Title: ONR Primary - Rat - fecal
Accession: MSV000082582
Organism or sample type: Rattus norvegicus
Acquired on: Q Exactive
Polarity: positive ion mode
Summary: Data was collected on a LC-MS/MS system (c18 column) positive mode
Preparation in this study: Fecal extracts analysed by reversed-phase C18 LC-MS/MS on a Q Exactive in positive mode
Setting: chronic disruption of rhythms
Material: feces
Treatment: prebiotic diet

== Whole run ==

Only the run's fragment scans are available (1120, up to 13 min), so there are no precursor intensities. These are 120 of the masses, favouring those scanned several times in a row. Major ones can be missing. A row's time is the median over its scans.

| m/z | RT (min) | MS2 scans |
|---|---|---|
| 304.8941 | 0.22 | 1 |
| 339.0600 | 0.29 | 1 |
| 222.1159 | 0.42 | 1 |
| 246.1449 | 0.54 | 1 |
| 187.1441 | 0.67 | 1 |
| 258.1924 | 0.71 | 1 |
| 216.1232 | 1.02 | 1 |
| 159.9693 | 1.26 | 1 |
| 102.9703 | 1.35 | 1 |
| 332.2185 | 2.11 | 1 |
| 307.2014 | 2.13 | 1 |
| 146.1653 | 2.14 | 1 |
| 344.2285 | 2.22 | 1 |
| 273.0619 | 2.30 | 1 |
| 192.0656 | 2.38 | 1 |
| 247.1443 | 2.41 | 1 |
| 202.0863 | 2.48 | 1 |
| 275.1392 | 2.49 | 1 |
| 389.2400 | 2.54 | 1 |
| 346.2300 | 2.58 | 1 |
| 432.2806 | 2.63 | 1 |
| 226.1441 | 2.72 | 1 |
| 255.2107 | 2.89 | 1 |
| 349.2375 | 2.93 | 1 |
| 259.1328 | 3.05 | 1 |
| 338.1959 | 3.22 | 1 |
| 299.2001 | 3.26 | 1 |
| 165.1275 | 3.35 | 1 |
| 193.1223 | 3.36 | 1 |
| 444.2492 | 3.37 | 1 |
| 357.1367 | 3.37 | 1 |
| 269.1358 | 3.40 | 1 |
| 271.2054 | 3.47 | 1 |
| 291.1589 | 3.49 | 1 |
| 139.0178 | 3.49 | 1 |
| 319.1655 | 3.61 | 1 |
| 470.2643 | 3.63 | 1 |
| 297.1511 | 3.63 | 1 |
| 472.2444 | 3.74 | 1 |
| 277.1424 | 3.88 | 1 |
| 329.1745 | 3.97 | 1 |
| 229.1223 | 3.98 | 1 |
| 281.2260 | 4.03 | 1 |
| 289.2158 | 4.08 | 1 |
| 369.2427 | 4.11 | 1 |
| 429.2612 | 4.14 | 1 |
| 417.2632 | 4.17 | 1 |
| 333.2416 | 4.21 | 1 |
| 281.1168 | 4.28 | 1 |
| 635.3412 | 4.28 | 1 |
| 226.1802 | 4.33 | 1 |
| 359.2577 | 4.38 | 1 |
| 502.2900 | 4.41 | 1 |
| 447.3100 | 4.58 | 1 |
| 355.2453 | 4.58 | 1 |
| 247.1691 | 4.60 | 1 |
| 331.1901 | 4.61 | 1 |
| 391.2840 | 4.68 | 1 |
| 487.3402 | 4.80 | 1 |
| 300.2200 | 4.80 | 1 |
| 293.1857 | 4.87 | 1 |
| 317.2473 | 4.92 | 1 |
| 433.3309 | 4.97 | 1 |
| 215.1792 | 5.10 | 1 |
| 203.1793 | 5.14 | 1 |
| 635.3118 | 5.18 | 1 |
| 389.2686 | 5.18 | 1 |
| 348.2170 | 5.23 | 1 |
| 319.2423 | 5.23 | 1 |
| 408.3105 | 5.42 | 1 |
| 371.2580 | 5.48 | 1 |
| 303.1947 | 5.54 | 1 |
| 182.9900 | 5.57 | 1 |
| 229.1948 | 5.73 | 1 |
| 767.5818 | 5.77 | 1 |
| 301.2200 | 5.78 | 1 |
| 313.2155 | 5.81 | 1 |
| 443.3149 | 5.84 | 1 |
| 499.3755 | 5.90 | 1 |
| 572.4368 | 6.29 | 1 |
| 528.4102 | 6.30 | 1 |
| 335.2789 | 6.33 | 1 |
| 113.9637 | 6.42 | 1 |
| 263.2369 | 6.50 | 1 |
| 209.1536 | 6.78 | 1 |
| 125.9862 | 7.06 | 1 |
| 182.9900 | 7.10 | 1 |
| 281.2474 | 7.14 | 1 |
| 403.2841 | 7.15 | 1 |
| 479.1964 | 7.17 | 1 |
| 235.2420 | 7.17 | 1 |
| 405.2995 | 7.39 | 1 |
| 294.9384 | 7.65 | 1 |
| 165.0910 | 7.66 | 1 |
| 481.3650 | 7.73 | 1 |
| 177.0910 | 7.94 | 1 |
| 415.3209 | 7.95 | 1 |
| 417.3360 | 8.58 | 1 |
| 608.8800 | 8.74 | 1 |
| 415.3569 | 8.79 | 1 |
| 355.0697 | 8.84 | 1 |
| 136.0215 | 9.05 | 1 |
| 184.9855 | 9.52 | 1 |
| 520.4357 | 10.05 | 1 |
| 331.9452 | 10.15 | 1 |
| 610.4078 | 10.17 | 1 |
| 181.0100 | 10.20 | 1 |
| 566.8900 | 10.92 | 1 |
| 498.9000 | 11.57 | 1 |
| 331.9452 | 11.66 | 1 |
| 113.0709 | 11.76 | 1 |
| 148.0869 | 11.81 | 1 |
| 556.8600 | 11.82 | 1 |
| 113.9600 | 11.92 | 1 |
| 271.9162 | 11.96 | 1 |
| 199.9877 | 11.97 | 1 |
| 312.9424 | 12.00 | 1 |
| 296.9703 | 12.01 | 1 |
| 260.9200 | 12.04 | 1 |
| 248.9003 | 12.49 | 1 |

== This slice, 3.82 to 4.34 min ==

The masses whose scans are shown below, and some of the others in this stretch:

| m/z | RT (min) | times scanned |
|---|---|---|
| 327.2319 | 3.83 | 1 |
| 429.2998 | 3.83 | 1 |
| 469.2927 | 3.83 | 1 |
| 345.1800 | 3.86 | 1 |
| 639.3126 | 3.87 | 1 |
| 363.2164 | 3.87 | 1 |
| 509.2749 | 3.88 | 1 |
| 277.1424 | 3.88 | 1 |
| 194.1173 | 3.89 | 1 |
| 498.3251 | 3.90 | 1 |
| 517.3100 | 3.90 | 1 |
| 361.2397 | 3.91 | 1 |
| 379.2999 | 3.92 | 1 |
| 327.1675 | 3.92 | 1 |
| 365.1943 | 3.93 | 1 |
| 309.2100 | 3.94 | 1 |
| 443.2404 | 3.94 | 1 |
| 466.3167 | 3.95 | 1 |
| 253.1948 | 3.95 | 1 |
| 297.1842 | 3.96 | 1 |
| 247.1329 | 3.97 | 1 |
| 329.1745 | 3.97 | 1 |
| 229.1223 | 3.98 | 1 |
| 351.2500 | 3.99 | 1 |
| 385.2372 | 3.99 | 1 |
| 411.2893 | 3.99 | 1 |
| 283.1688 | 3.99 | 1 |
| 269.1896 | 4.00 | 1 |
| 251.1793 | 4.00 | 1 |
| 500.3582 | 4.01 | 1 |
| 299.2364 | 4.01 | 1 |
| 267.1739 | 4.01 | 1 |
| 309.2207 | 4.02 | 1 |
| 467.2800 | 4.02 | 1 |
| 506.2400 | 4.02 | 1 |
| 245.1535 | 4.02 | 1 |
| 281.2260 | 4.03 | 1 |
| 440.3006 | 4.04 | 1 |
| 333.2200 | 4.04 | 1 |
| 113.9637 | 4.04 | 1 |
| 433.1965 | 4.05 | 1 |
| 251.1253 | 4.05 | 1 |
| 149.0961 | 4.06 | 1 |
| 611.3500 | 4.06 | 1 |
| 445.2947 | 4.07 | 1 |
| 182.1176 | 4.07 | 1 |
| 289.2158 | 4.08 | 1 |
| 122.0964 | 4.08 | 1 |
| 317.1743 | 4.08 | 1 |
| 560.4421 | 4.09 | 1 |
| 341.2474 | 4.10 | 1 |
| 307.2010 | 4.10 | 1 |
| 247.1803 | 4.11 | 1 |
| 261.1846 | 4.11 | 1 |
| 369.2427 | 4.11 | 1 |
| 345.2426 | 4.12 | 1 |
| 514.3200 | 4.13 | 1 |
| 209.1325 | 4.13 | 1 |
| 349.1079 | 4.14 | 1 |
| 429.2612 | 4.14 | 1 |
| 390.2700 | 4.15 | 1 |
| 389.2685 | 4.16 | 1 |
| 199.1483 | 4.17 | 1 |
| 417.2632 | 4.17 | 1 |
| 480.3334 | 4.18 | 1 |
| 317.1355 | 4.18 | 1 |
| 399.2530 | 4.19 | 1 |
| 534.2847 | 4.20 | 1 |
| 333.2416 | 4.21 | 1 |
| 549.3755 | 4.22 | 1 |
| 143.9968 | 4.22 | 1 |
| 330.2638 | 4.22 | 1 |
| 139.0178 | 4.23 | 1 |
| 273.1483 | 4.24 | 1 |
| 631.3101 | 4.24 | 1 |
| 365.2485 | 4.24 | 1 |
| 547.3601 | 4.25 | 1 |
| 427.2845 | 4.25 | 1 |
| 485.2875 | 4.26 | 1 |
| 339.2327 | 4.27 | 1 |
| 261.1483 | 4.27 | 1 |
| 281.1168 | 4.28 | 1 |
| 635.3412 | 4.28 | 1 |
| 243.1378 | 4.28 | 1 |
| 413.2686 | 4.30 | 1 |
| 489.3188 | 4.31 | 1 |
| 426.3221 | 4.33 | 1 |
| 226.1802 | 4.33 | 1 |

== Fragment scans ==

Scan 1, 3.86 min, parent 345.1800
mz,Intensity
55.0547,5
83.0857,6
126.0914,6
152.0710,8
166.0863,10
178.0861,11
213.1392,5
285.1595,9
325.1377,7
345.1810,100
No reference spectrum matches. Tentative formulas, best first: C19H25N2O4+, score 0.11. Mass differences fit C2H4O2 to 285.1595, C5H8O4 to 213.1392. Fragments with one fitting formula: 152.0710 C8H10NO2+, 126.0914 C7H12NO+, 83.0857 C6H11+, 55.0547 C4H7+.

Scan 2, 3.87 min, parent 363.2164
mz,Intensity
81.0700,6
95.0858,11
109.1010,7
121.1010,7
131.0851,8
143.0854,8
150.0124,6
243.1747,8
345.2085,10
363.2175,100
Composition C21H31O5+; not identified further.
Annotated peaks: 363.2175 C21H31O5+ (precursor); 243.1747 C17H23O+; 143.0854 C11H11+; 131.0851 C10H11+; 121.1010 C9H13+; 109.1010 C8H13+; 95.0858 C7H11+; 81.0700 C6H9+

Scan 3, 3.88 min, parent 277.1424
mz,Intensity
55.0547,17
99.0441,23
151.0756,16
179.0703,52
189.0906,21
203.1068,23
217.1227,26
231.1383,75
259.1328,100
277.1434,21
Composition C16H21O4+; not identified further.
Candidates, with the chance of each: CC(=CCC1=C(C)C(=O)C(C)=C(C)C1=O)CCC(=O)O as [M+H]+ 10%; Cc1c(C)c(O)c(C=CC2(C)CCC(=O)O2)c(C)c1O as [M+H]+ 5%; Tocopheronic acid, CC1=C(C)C(=O)C(CCC(C)(O)CCC(=O)O)=C(C)C1=O as [M+H-H2O]+ 4%; none of these 81%
Annotated peaks: 277.1434 C16H21O4+ (precursor); 259.1328 C16H19O3+; 231.1383 C15H19O2+; 217.1227 C14H17O2+; 203.1068 C13H15O2+; 189.0906 C12H13O2+; 179.0703 C10H11O3+; 151.0756 C9H11O2+; 99.0441 C5H7O2+; 55.0547 C4H7+

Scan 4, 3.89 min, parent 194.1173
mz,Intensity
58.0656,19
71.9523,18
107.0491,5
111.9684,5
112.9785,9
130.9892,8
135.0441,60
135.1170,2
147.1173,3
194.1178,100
Likely formula C11H16NO2 ([M]+, ion C11H16NO2+).
Candidates for C11H16NO2 [M]+, with the chance of each: (4-carboxyphenyl)methyl-trimethylazanium, C[N+](C)(C)Cc1ccc(C(=O)O)cc1 48%; (3-carboxyphenyl)methyl-trimethylazanium, C[N+](C)(C)Cc1cccc(C(=O)O)c1 3%; none of these 49%
Annotated peaks: 194.1178 C11H16NO2+ (precursor); 135.0441 C8H7O2+; 107.0491 C7H7O+; 58.0656 C3H8N+

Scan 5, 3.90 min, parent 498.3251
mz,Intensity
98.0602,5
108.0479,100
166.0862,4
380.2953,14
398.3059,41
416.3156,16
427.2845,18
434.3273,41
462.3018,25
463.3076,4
Likely formula C27H47NO5S ([M+H]+, ion C27H48NO5S+). Class: Steroids and steroid derivatives.
Candidates for C27H47NO5S [M+H]+, with the chance of each: CC(CCC(=O)NCCS(C)=O)C1CCC2C3C(O)CC4CC(O)CCC4(C)C3CC(O)C12C 19%; CC(CCC(=O)NCCS(C)=O)C1CCC2C3C(O)C(O)C4CC(O)CCC4(C)C3CCC12C (in silico) 11%; none of these 70%
Annotated peaks: 434.3273 C26H44NO4+; 416.3156 C26H42NO3+; 398.3059 C26H40NO2+; 380.2953 C26H38NO+; 166.0862 C9H12NO2+; 108.0479 C3H10NOS+; 98.0602 C5H8NO+

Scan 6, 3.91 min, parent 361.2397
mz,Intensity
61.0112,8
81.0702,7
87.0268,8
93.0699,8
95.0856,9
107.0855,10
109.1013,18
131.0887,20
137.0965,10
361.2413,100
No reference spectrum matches. Tentative formulas, best first: C19H37O4S+, score 0.09. Fragments with one fitting formula: 137.0965 C9H13O+, 109.1013 C8H13+, 107.0855 C8H11+, 95.0856 C7H11+, 93.0699 C7H9+, 81.0702 C6H9+.

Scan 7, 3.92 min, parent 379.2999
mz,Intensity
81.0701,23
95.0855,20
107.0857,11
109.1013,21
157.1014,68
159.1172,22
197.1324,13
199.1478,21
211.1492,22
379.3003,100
Composition C27H39O+; not identified further.
Annotated peaks: 379.3003 C27H39O+ (precursor); 211.1492 C16H19+; 199.1478 C15H19+; 197.1324 C15H17+; 159.1172 C12H15+; 157.1014 C12H13+; 109.1013 C8H13+; 107.0857 C8H11+; 95.0855 C7H11+; 81.0701 C6H9+

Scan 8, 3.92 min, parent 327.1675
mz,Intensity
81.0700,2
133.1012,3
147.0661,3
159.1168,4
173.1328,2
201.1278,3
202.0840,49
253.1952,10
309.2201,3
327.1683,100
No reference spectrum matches. Formula: undetermined. Fragments with one fitting formula: 159.1168 C12H15+, 133.1012 C10H13+.

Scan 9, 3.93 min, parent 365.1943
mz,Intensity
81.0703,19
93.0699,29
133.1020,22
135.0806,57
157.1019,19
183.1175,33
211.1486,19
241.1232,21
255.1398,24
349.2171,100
Ion formula probably C20H29O6+. This scan alone may not settle the call.
Annotated peaks: 211.1486 C16H19+; 183.1175 C14H15+; 157.1019 C12H13+; 135.0806 C9H11O+; 133.1020 C10H13+; 93.0699 C7H9+; 81.0703 C6H9+

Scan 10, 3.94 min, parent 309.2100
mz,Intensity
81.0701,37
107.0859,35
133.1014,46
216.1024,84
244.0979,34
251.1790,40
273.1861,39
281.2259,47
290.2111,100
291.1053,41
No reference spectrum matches. Formula: undetermined. Fragments with one fitting formula: 133.1014 C10H13+, 107.0859 C8H11+, 81.0701 C6H9+.

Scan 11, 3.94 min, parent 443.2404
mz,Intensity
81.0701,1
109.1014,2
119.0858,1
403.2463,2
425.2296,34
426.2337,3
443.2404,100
Likely formula C24H36O6 ([M+Na]+, ion C24H36NaO6+).
Annotated peaks: 443.2404 C24H36NaO6+ (precursor); 425.2296 C24H34NaO5+; 109.1014 C8H13+

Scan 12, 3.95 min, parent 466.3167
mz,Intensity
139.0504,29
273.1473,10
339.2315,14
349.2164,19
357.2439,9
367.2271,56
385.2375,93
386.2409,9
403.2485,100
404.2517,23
Likely formula C26H40O6 ([M+NH4]+, ion C26H44NO6+).
Annotated peaks: 403.2485 C24H35O5+; 385.2375 C24H33O4+; 367.2271 C24H31O3+; 357.2439 C23H33O3+; 349.2164 C24H29O2+; 339.2315 C23H31O2+

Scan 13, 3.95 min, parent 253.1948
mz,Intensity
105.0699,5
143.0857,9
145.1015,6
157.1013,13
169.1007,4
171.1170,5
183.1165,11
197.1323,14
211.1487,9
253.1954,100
Composition C19H25+; not identified further.
Annotated peaks: 253.1954 C19H25+ (precursor); 211.1487 C16H19+; 197.1323 C15H17+; 183.1165 C14H15+; 171.1170 C13H15+; 169.1007 C13H13+; 157.1013 C12H13+; 145.1015 C11H13+; 143.0857 C11H11+; 105.0699 C8H9+

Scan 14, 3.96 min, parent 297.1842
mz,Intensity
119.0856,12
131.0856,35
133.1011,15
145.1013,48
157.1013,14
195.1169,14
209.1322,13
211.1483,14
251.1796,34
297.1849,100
Composition C20H25O2+; not identified further.
Annotated peaks: 297.1849 C20H25O2+ (precursor); 251.1796 C19H23+; 211.1483 C16H19+; 209.1322 C16H17+; 195.1169 C15H15+; 157.1013 C12H13+; 145.1013 C11H13+; 133.1011 C10H13+; 131.0856 C10H11+; 119.0856 C9H11+

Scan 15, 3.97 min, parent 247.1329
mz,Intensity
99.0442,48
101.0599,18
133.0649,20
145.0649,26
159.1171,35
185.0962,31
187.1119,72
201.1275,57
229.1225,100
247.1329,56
Composition C15H19O3+; not identified further.
Annotated peaks: 247.1329 C15H19O3+ (precursor); 229.1225 C15H17O2+; 201.1275 C14H17O+; 187.1119 C13H15O+; 185.0962 C13H13O+; 159.1171 C12H15+; 145.0649 C10H9O+; 133.0649 C9H9O+; 101.0599 C5H9O2+; 99.0442 C5H7O2+

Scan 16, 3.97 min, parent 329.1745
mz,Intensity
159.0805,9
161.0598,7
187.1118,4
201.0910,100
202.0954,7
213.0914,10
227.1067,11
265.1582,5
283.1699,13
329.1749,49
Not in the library, but it fragments like 1,4a-dimethyl-9-oxo-7-propan-2-yl-3,4,10,10a-tetrahydro-2H-phenanthrene-1-carboxylic acid (CC(C)c1ccc2c(c1)C(=O)CC1C(C)(C(=O)O)CCCC21C) offset by +13.9793 = +O -H2. Likely C20H24O4, observed as [M+H]+. Reads as CH2 oxidized to a carbonyl. Treat the relationship as a lead only.
Annotated peaks: 329.1749 C20H25O4+ (precursor); 283.1699 C19H23O2+; 265.1582 C19H21O+; 227.1067 C15H15O2+; 213.0914 C14H13O2+; 201.0910 C13H13O2+; 187.1118 C13H15O+; 161.0598 C10H9O2+

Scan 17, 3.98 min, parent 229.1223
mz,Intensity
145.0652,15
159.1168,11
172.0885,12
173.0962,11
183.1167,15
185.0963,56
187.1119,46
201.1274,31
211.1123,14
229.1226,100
Composition C15H17O2+; not identified further.
Annotated peaks: 229.1226 C15H17O2+ (precursor); 211.1123 C15H15O+; 201.1274 C14H17O+; 187.1119 C13H15O+; 185.0963 C13H13O+; 183.1167 C14H15+; 173.0962 C12H13O+; 172.0885 C12H12O+•; 159.1168 C12H15+; 145.0652 C10H9O+

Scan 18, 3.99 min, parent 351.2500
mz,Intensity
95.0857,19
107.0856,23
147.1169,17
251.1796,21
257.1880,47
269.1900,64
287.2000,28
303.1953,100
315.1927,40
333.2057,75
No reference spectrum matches. Formula: undetermined. Fragments with one fitting formula: 147.1169 C11H15+, 107.0856 C8H11+, 95.0857 C7H11+.

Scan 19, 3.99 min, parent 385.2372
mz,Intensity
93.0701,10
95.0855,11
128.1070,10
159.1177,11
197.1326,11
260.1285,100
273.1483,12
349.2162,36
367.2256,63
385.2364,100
Composition C24H33O4+; not identified further.

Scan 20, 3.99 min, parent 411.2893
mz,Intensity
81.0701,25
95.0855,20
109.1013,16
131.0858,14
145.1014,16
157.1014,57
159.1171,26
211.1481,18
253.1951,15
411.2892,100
Composition C27H39O3+; not identified further. Class: Steroids and steroid derivatives.
Annotated peaks: 411.2892 C27H39O3+ (precursor); 253.1951 C19H25+; 211.1481 C16H19+; 159.1171 C12H15+; 157.1014 C12H13+; 145.1014 C11H13+; 131.0858 C10H11+; 109.1013 C8H13+; 95.0855 C7H11+; 81.0701 C6H9+

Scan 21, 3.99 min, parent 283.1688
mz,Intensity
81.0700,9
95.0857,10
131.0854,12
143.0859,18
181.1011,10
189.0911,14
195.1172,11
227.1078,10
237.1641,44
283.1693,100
Composition C19H23O2+; not identified further. May be an in-source fragment.
Annotated peaks: 283.1693 C19H23O2+ (precursor); 237.1641 C18H21+; 227.1078 C15H15O2+; 195.1172 C15H15+; 189.0911 C12H13O2+; 181.1011 C14H13+; 143.0859 C11H11+; 131.0854 C10H11+; 95.0857 C7H11+; 81.0700 C6H9+

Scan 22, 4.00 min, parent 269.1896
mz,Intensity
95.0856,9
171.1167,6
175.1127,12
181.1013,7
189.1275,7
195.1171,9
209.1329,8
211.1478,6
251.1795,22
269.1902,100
Composition C19H25O+; not identified further.
Candidates, with the chance of each: CC12CCC(O)CC1=CCC1=C2CCC2(C)C(=O)CCC12 as [M+H-H2O]+ 14%; CC12CCC3C(C=CC4=CC=CCC43C)C1CCC2=O as [M+H]+ 13%; none of these 73%
Annotated peaks: 269.1902 C19H25O+ (precursor); 251.1795 C19H23+; 211.1478 C16H19+; 209.1329 C16H17+; 195.1171 C15H15+; 189.1275 C13H17O+; 181.1013 C14H13+; 175.1127 C12H15O+; 171.1167 C13H15+; 95.0856 C7H11+

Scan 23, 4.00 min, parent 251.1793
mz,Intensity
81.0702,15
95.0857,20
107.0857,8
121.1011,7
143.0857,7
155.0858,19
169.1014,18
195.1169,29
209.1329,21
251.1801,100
Composition C19H23+; not identified further.
Candidates, with the chance of each: CC12CCC3c4ccc(CO)cc4CCC3C1CCC2O as [M+H-2H2O]+ 15%; Cc1ccc2c(c1)CCC1C2=CCC2(C)C(O)CCC12 as [M+H-H2O]+ 7%; C=C1CCC2(C)CCC3(O)c4ccccc4CCC3C12 as [M+H-H2O]+ 5%; none of these 73%
Annotated peaks: 251.1801 C19H23+ (precursor); 209.1329 C16H17+; 195.1169 C15H15+; 169.1014 C13H13+; 155.0858 C12H11+; 143.0857 C11H11+; 121.1011 C9H13+; 107.0857 C8H11+; 95.0857 C7H11+; 81.0702 C6H9+

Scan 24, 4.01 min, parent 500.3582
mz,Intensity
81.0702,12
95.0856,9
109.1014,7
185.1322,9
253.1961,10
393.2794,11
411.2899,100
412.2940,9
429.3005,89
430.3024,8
Likely formula C27H46O7 ([M+NH4]+, ion C27H50NO7+). Class: Steroids and steroid derivatives.
Candidates for C27H46O7 [M+NH4]+, with the chance of each: CC(CCC(O)C(C)C(=O)O)C1CCC2C3C(O)CC4CC(O)CC(O)C4(C)C3CC(O)C12C 9%; CC(CCC(O)C(C)C(=O)O)C1CCC2C3C(O)C(O)C4CC(O)CCC4(C)C3CC(O)C12C 6%; none of these 85%
Annotated peaks: 429.3005 C27H41O4+; 411.2899 C27H39O3+; 253.1961 C19H25+; 185.1322 C14H17+; 109.1014 C8H13+; 95.0856 C7H11+; 81.0702 C6H9+

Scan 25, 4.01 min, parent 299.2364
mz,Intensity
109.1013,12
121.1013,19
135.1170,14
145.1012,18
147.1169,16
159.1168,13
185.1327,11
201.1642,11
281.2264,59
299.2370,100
Composition C21H31O+; not identified further.
Candidates for C21H32O2 [M+H-H2O]+, with the chance of each: 5beta-pregnan-3,20-dione, CC(=O)C1CCC2C3CCC4CC(=O)CCC4(C)C3CCC12C 25%; C=C1CCC2C3CCC4CC(C)(O)CCC4(C=O)C3CCC12C 4%; none of these 71%
Annotated peaks: 299.2370 C21H31O+ (precursor); 281.2264 C21H29+; 201.1642 C15H21+; 185.1327 C14H17+; 159.1168 C12H15+; 147.1169 C11H15+; 145.1012 C11H13+; 135.1170 C10H15+; 121.1013 C9H13+; 109.1013 C8H13+

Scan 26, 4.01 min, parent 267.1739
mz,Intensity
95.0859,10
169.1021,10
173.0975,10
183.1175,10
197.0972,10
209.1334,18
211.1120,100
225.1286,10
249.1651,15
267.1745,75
Composition C19H23O+; not identified further.
Annotated peaks: 267.1745 C19H23O+ (precursor); 225.1286 C16H17O+; 211.1120 C15H15O+; 209.1334 C16H17+; 197.0972 C14H13O+; 183.1175 C14H15+; 169.1021 C13H13+; 95.0859 C7H11+

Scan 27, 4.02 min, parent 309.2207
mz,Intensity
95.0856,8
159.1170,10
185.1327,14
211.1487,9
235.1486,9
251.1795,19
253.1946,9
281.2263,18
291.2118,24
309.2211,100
Composition C22H29O+; not identified further.
Annotated peaks: 309.2211 C22H29O+ (precursor); 291.2118 C22H27+; 281.2263 C21H29+; 253.1946 C19H25+; 251.1795 C19H23+; 235.1486 C18H19+; 211.1487 C16H19+; 185.1327 C14H17+; 159.1170 C12H15+; 95.0856 C7H11+

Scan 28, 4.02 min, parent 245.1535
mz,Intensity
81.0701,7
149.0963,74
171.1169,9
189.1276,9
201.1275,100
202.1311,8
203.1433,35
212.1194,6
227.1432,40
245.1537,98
Composition C16H21O2+; not identified further. Class: Benzopyrans.
Annotated peaks: 245.1537 C16H21O2+ (precursor); 227.1432 C16H19O+; 203.1433 C14H19O+; 201.1275 C14H17O+; 189.1276 C13H17O+; 171.1169 C13H15+; 149.0963 C10H13O+; 81.0701 C6H9+

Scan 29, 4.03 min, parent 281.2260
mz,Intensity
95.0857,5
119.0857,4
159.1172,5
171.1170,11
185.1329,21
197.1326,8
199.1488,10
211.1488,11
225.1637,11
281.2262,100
Composition C21H29+; not identified further.
Annotated peaks: 281.2262 C21H29+ (precursor); 225.1637 C17H21+; 211.1488 C16H19+; 199.1488 C15H19+; 197.1326 C15H17+; 185.1329 C14H17+; 171.1170 C13H15+; 159.1172 C12H15+; 119.0857 C9H11+; 95.0857 C7H11+

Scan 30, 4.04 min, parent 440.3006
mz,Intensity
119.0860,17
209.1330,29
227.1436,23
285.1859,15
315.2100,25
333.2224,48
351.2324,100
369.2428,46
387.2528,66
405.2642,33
Likely formula C24H38O6 ([M+NH4]+, ion C24H42NO6+).
Candidates for C24H38O6 [M+NH4]+, with the chance of each: CC(CCC(=O)O)C1CCC2C3C(=O)C(O)C4CC(O)CCC4(C)C3CC(O)C12C 15%; CC(CCC(=O)O)C1CCC2C3C(O)CC4CC(=O)C(O)CC4(C)C3CC(O)C12C 3%; none of these 82%
Annotated peaks: 405.2642 C24H37O5+; 387.2528 C24H35O4+; 369.2428 C24H33O3+; 351.2324 C24H31O2+; 227.1436 C16H19O+; 209.1330 C16H17+; 119.0860 C9H11+

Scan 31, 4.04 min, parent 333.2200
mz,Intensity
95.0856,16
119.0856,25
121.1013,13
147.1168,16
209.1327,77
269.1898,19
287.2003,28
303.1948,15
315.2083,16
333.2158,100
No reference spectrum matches. Formula: undetermined. Fragments with one fitting formula: 147.1168 C11H15+, 121.1013 C9H13+, 119.0856 C9H11+, 95.0856 C7H11+.

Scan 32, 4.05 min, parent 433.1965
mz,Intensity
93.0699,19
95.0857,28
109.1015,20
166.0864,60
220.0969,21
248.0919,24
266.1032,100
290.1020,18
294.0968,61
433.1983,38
Composition C22H29N2O7+; not identified further.
Annotated peaks: 433.1983 C22H29N2O7+ (precursor); 294.0968 C14H16NO6+; 290.1020 C15H16NO5+; 266.1032 C13H16NO5+; 248.0919 C13H14NO4+; 220.0969 C12H14NO3+; 166.0864 C9H12NO2+; 109.1015 C8H13+; 95.0857 C7H11+; 93.0699 C7H9+

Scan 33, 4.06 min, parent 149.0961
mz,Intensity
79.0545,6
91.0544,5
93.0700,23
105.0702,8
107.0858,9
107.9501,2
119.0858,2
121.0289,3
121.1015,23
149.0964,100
Composition C10H13O+; not identified further.
Annotated peaks: 149.0964 C10H13O+ (precursor); 121.1015 C9H13+; 119.0858 C9H11+; 107.0858 C8H11+; 105.0702 C8H9+; 93.0700 C7H9+; 91.0544 C7H7+; 79.0545 C6H7+

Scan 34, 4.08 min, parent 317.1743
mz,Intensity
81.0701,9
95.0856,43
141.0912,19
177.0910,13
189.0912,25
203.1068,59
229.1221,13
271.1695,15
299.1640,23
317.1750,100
Composition C19H25O4+; not identified further.
Annotated peaks: 317.1750 C19H25O4+ (precursor); 299.1640 C19H23O3+; 271.1695 C18H23O2+; 229.1221 C15H17O2+; 203.1068 C13H15O2+; 189.0912 C12H13O2+; 177.0910 C11H13O2+; 141.0912 C8H13O2+; 95.0856 C7H11+; 81.0701 C6H9+

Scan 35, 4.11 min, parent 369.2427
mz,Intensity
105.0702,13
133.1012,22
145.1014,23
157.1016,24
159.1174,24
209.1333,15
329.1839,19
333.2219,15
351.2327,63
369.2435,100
Composition C24H33O3+; not identified further.
Annotated peaks: 369.2435 C24H33O3+ (precursor); 351.2327 C24H31O2+; 333.2219 C24H29O+; 209.1333 C16H17+; 159.1174 C12H15+; 157.1016 C12H13+; 145.1014 C11H13+; 133.1012 C10H13+; 105.0702 C8H9+

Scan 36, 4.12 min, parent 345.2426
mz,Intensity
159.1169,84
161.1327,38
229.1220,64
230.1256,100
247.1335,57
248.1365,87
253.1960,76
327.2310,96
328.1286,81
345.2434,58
Composition C22H33O3+; not identified further. May be an in-source fragment.
Annotated peaks: 345.2434 C22H33O3+ (precursor); 253.1960 C19H25+; 247.1335 C15H19O3+; 229.1220 C15H17O2+; 161.1327 C12H17+; 159.1169 C12H15+

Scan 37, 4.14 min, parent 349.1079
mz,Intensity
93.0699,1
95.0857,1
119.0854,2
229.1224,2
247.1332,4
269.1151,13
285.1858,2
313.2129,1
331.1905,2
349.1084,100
Likely formula C16H22O5S ([M+Na]+, ion C16H22NaO5S+).
Annotated peaks: 349.1084 C16H22NaO5S+ (precursor); 269.1151 C15H18NaO3+; 247.1332 C15H19O3+; 229.1224 C15H17O2+; 119.0854 C9H11+; 95.0857 C7H11+; 93.0699 C7H9+

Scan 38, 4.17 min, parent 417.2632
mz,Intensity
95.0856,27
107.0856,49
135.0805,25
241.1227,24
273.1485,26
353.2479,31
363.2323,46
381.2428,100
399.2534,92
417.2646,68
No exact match. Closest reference: Gitoxigenin, CC12CCC(O)CC1CCC1C2CCC2(C)C(C3=CC(=O)OC3)C(O)CC12O ([M+H-H2O]+ 373.2373), shifted by +44.0262 (+C2H4O). That gives C25H37O5+. The scaffold is a hypothesis.
Annotated peaks: 417.2646 C25H37O5+ (precursor); 399.2534 C25H35O4+; 381.2428 C25H33O3+; 363.2323 C25H31O2+; 353.2479 C24H33O2+; 135.0805 C9H11O+; 107.0856 C8H11+; 95.0856 C7H11+

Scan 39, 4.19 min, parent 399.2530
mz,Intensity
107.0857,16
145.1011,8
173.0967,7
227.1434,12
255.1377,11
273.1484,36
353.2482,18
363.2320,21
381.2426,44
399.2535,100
Composition C25H35O4+; not identified further.
Annotated peaks: 399.2535 C25H35O4+ (precursor); 381.2426 C25H33O3+; 363.2320 C25H31O2+; 353.2482 C24H33O2+; 273.1484 C17H21O3+; 255.1377 C17H19O2+; 227.1434 C16H19O+; 173.0967 C12H13O+; 145.1011 C11H13+; 107.0857 C8H11+

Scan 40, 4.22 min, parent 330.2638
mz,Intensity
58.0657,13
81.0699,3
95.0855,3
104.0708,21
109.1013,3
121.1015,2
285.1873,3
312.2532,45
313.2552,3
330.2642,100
Composition C18H36NO4+; not identified further.
Candidates for C18H35NO4 [M+H]+, with the chance of each: C[N+](C)(CCCCCCCCCCCCCC(=O)O)CC(=O)[O-] (in silico) 12%; none of these 88%
Annotated peaks: 330.2642 C18H36NO4+ (precursor); 312.2532 C18H34NO3+; 121.1015 C9H13+; 109.1013 C8H13+; 104.0708 C4H10NO2+; 95.0855 C7H11+; 81.0699 C6H9+; 58.0657 C3H8N+

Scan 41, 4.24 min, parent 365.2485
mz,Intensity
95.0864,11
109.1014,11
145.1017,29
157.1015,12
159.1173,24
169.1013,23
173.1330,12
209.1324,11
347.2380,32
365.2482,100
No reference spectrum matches. Tentative formulas, best first: C25H33O2+, score 0.79. If C25H33O2+: assigned product ions: 347.2380 C25H31O+, 209.1324 C16H17+, 173.1330 C13H17+, 169.1013 C13H13+, 159.1173 C12H15+, 157.1015 C12H13+, 145.1017 C11H13+, 109.1014 C8H13+, 95.0864 C7H11+. Mass differences fit H2O to 347.2380.

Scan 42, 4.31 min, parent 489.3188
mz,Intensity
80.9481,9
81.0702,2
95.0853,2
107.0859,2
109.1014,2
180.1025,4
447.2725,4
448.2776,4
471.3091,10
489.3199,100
Likely formula C27H46O6 ([M+Na]+, ion C27H46NaO6+).
Annotated peaks: 489.3199 C27H46NaO6+ (precursor); 471.3091 C27H44NaO5+; 447.2725 C24H40NaO6+; 109.1014 C8H13+; 107.0859 C8H11+; 95.0853 C7H11+; 81.0702 C6H9+

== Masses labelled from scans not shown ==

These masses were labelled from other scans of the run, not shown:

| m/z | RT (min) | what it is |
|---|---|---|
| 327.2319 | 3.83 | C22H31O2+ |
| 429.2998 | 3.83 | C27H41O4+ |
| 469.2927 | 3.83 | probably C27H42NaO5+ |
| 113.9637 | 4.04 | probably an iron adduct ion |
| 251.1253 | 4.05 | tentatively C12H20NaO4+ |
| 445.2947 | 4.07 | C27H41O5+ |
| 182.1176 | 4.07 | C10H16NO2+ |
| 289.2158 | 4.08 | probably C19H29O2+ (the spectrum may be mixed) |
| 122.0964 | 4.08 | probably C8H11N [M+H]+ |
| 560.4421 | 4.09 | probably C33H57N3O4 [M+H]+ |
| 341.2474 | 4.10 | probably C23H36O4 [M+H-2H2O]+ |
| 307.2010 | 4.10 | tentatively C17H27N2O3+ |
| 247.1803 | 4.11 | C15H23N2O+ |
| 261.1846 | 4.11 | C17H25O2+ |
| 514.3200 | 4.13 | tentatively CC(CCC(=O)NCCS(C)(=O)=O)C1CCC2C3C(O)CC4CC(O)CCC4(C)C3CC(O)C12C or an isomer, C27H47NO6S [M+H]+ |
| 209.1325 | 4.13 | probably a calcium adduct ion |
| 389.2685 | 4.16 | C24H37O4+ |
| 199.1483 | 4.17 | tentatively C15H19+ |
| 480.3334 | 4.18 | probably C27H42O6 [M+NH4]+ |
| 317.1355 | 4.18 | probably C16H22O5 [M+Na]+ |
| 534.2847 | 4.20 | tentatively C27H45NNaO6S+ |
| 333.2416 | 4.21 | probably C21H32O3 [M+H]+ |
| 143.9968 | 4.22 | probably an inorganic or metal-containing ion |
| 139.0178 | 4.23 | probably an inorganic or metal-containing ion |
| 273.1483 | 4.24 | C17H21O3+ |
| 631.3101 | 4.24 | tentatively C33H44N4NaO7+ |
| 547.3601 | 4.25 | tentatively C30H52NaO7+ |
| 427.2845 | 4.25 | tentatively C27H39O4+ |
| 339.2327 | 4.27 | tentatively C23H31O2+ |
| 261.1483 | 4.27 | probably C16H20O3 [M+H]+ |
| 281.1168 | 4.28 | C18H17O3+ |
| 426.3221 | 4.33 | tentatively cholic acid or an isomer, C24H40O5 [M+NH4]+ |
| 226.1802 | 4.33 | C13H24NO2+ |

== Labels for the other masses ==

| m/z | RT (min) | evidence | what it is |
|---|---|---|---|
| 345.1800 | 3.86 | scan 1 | unassigned |
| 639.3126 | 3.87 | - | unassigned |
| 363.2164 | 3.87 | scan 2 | C21H31O5+ |
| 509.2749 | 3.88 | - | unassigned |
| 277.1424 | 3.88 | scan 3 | C16H21O4+ |
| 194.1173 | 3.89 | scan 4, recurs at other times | probably C11H16NO2 [M]+ (perhaps background, or a peak's tail) |
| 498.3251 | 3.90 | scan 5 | probably C27H47NO5S [M+H]+ |
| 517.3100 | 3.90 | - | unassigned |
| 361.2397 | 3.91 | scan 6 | unassigned |
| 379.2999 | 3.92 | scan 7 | C27H39O+ |
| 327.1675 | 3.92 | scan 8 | unassigned |
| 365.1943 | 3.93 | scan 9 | tentatively C20H29O6+ |
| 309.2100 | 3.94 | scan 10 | unassigned |
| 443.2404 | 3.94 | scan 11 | probably C24H36O6 [M+Na]+ |
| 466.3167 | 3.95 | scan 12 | probably C26H40O6 [M+NH4]+ |
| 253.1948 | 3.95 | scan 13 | C19H25+ |
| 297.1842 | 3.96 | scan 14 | C20H25O2+ |
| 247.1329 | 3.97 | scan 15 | C15H19O3+ |
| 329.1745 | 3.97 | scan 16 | probably C20H24O4 [M+H]+ |
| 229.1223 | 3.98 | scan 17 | C15H17O2+ |
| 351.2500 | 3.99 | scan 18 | unassigned |
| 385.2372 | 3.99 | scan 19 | probably C24H33O4+ |
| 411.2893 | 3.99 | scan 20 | C27H39O3+ |
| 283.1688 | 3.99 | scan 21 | C19H23O2+ |
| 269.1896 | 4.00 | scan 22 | C19H25O+ |
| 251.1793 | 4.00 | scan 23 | C19H23+ |
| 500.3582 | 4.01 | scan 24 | probably C27H46O7 [M+NH4]+ |
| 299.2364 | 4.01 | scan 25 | C21H31O+ |
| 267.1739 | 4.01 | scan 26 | C19H23O+ |
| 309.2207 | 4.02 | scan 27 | C22H29O+ |
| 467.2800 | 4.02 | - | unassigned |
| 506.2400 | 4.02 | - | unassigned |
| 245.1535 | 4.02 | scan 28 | C16H21O2+ |
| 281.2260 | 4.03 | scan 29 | C21H29+ |
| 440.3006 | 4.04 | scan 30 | probably C24H38O6 [M+NH4]+ |
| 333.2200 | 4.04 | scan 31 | unassigned |
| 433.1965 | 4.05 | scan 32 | C22H29N2O7+ |
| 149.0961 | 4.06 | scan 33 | C10H13O+ |
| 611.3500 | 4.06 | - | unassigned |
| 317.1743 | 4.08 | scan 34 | C19H25O4+ |
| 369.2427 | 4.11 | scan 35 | C24H33O3+ |
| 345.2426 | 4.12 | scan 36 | C22H33O3+ |
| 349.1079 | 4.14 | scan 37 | probably C16H22O5S [M+Na]+ |
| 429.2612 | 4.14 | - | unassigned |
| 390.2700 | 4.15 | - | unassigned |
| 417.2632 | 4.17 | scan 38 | C25H37O5+ |
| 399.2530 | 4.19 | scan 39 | C25H35O4+ |
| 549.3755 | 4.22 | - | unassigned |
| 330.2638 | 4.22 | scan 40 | C18H36NO4+ |
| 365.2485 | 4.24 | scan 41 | unassigned |
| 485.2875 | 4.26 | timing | probably [M+Na]+ of the molecule that gives 480.3334 (C27H42O6) |
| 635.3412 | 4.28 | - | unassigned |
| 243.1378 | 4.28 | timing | probably [M+H-H2O]+ of the molecule that gives 261.1483 (C16H20O3) |
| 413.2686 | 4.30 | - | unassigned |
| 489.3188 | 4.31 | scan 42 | probably C27H46O6 [M+Na]+ |

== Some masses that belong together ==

- At 4.18 min, 2 masses probably come from one molecule, C27H42O6: 480.3334 [M+NH4]+ and 485.2875 [M+Na]+.
- At 4.27 min, 2 masses probably come from one molecule, C16H20O3: 261.1483 [M+H]+ and 243.1378 [M+H-H2O]+.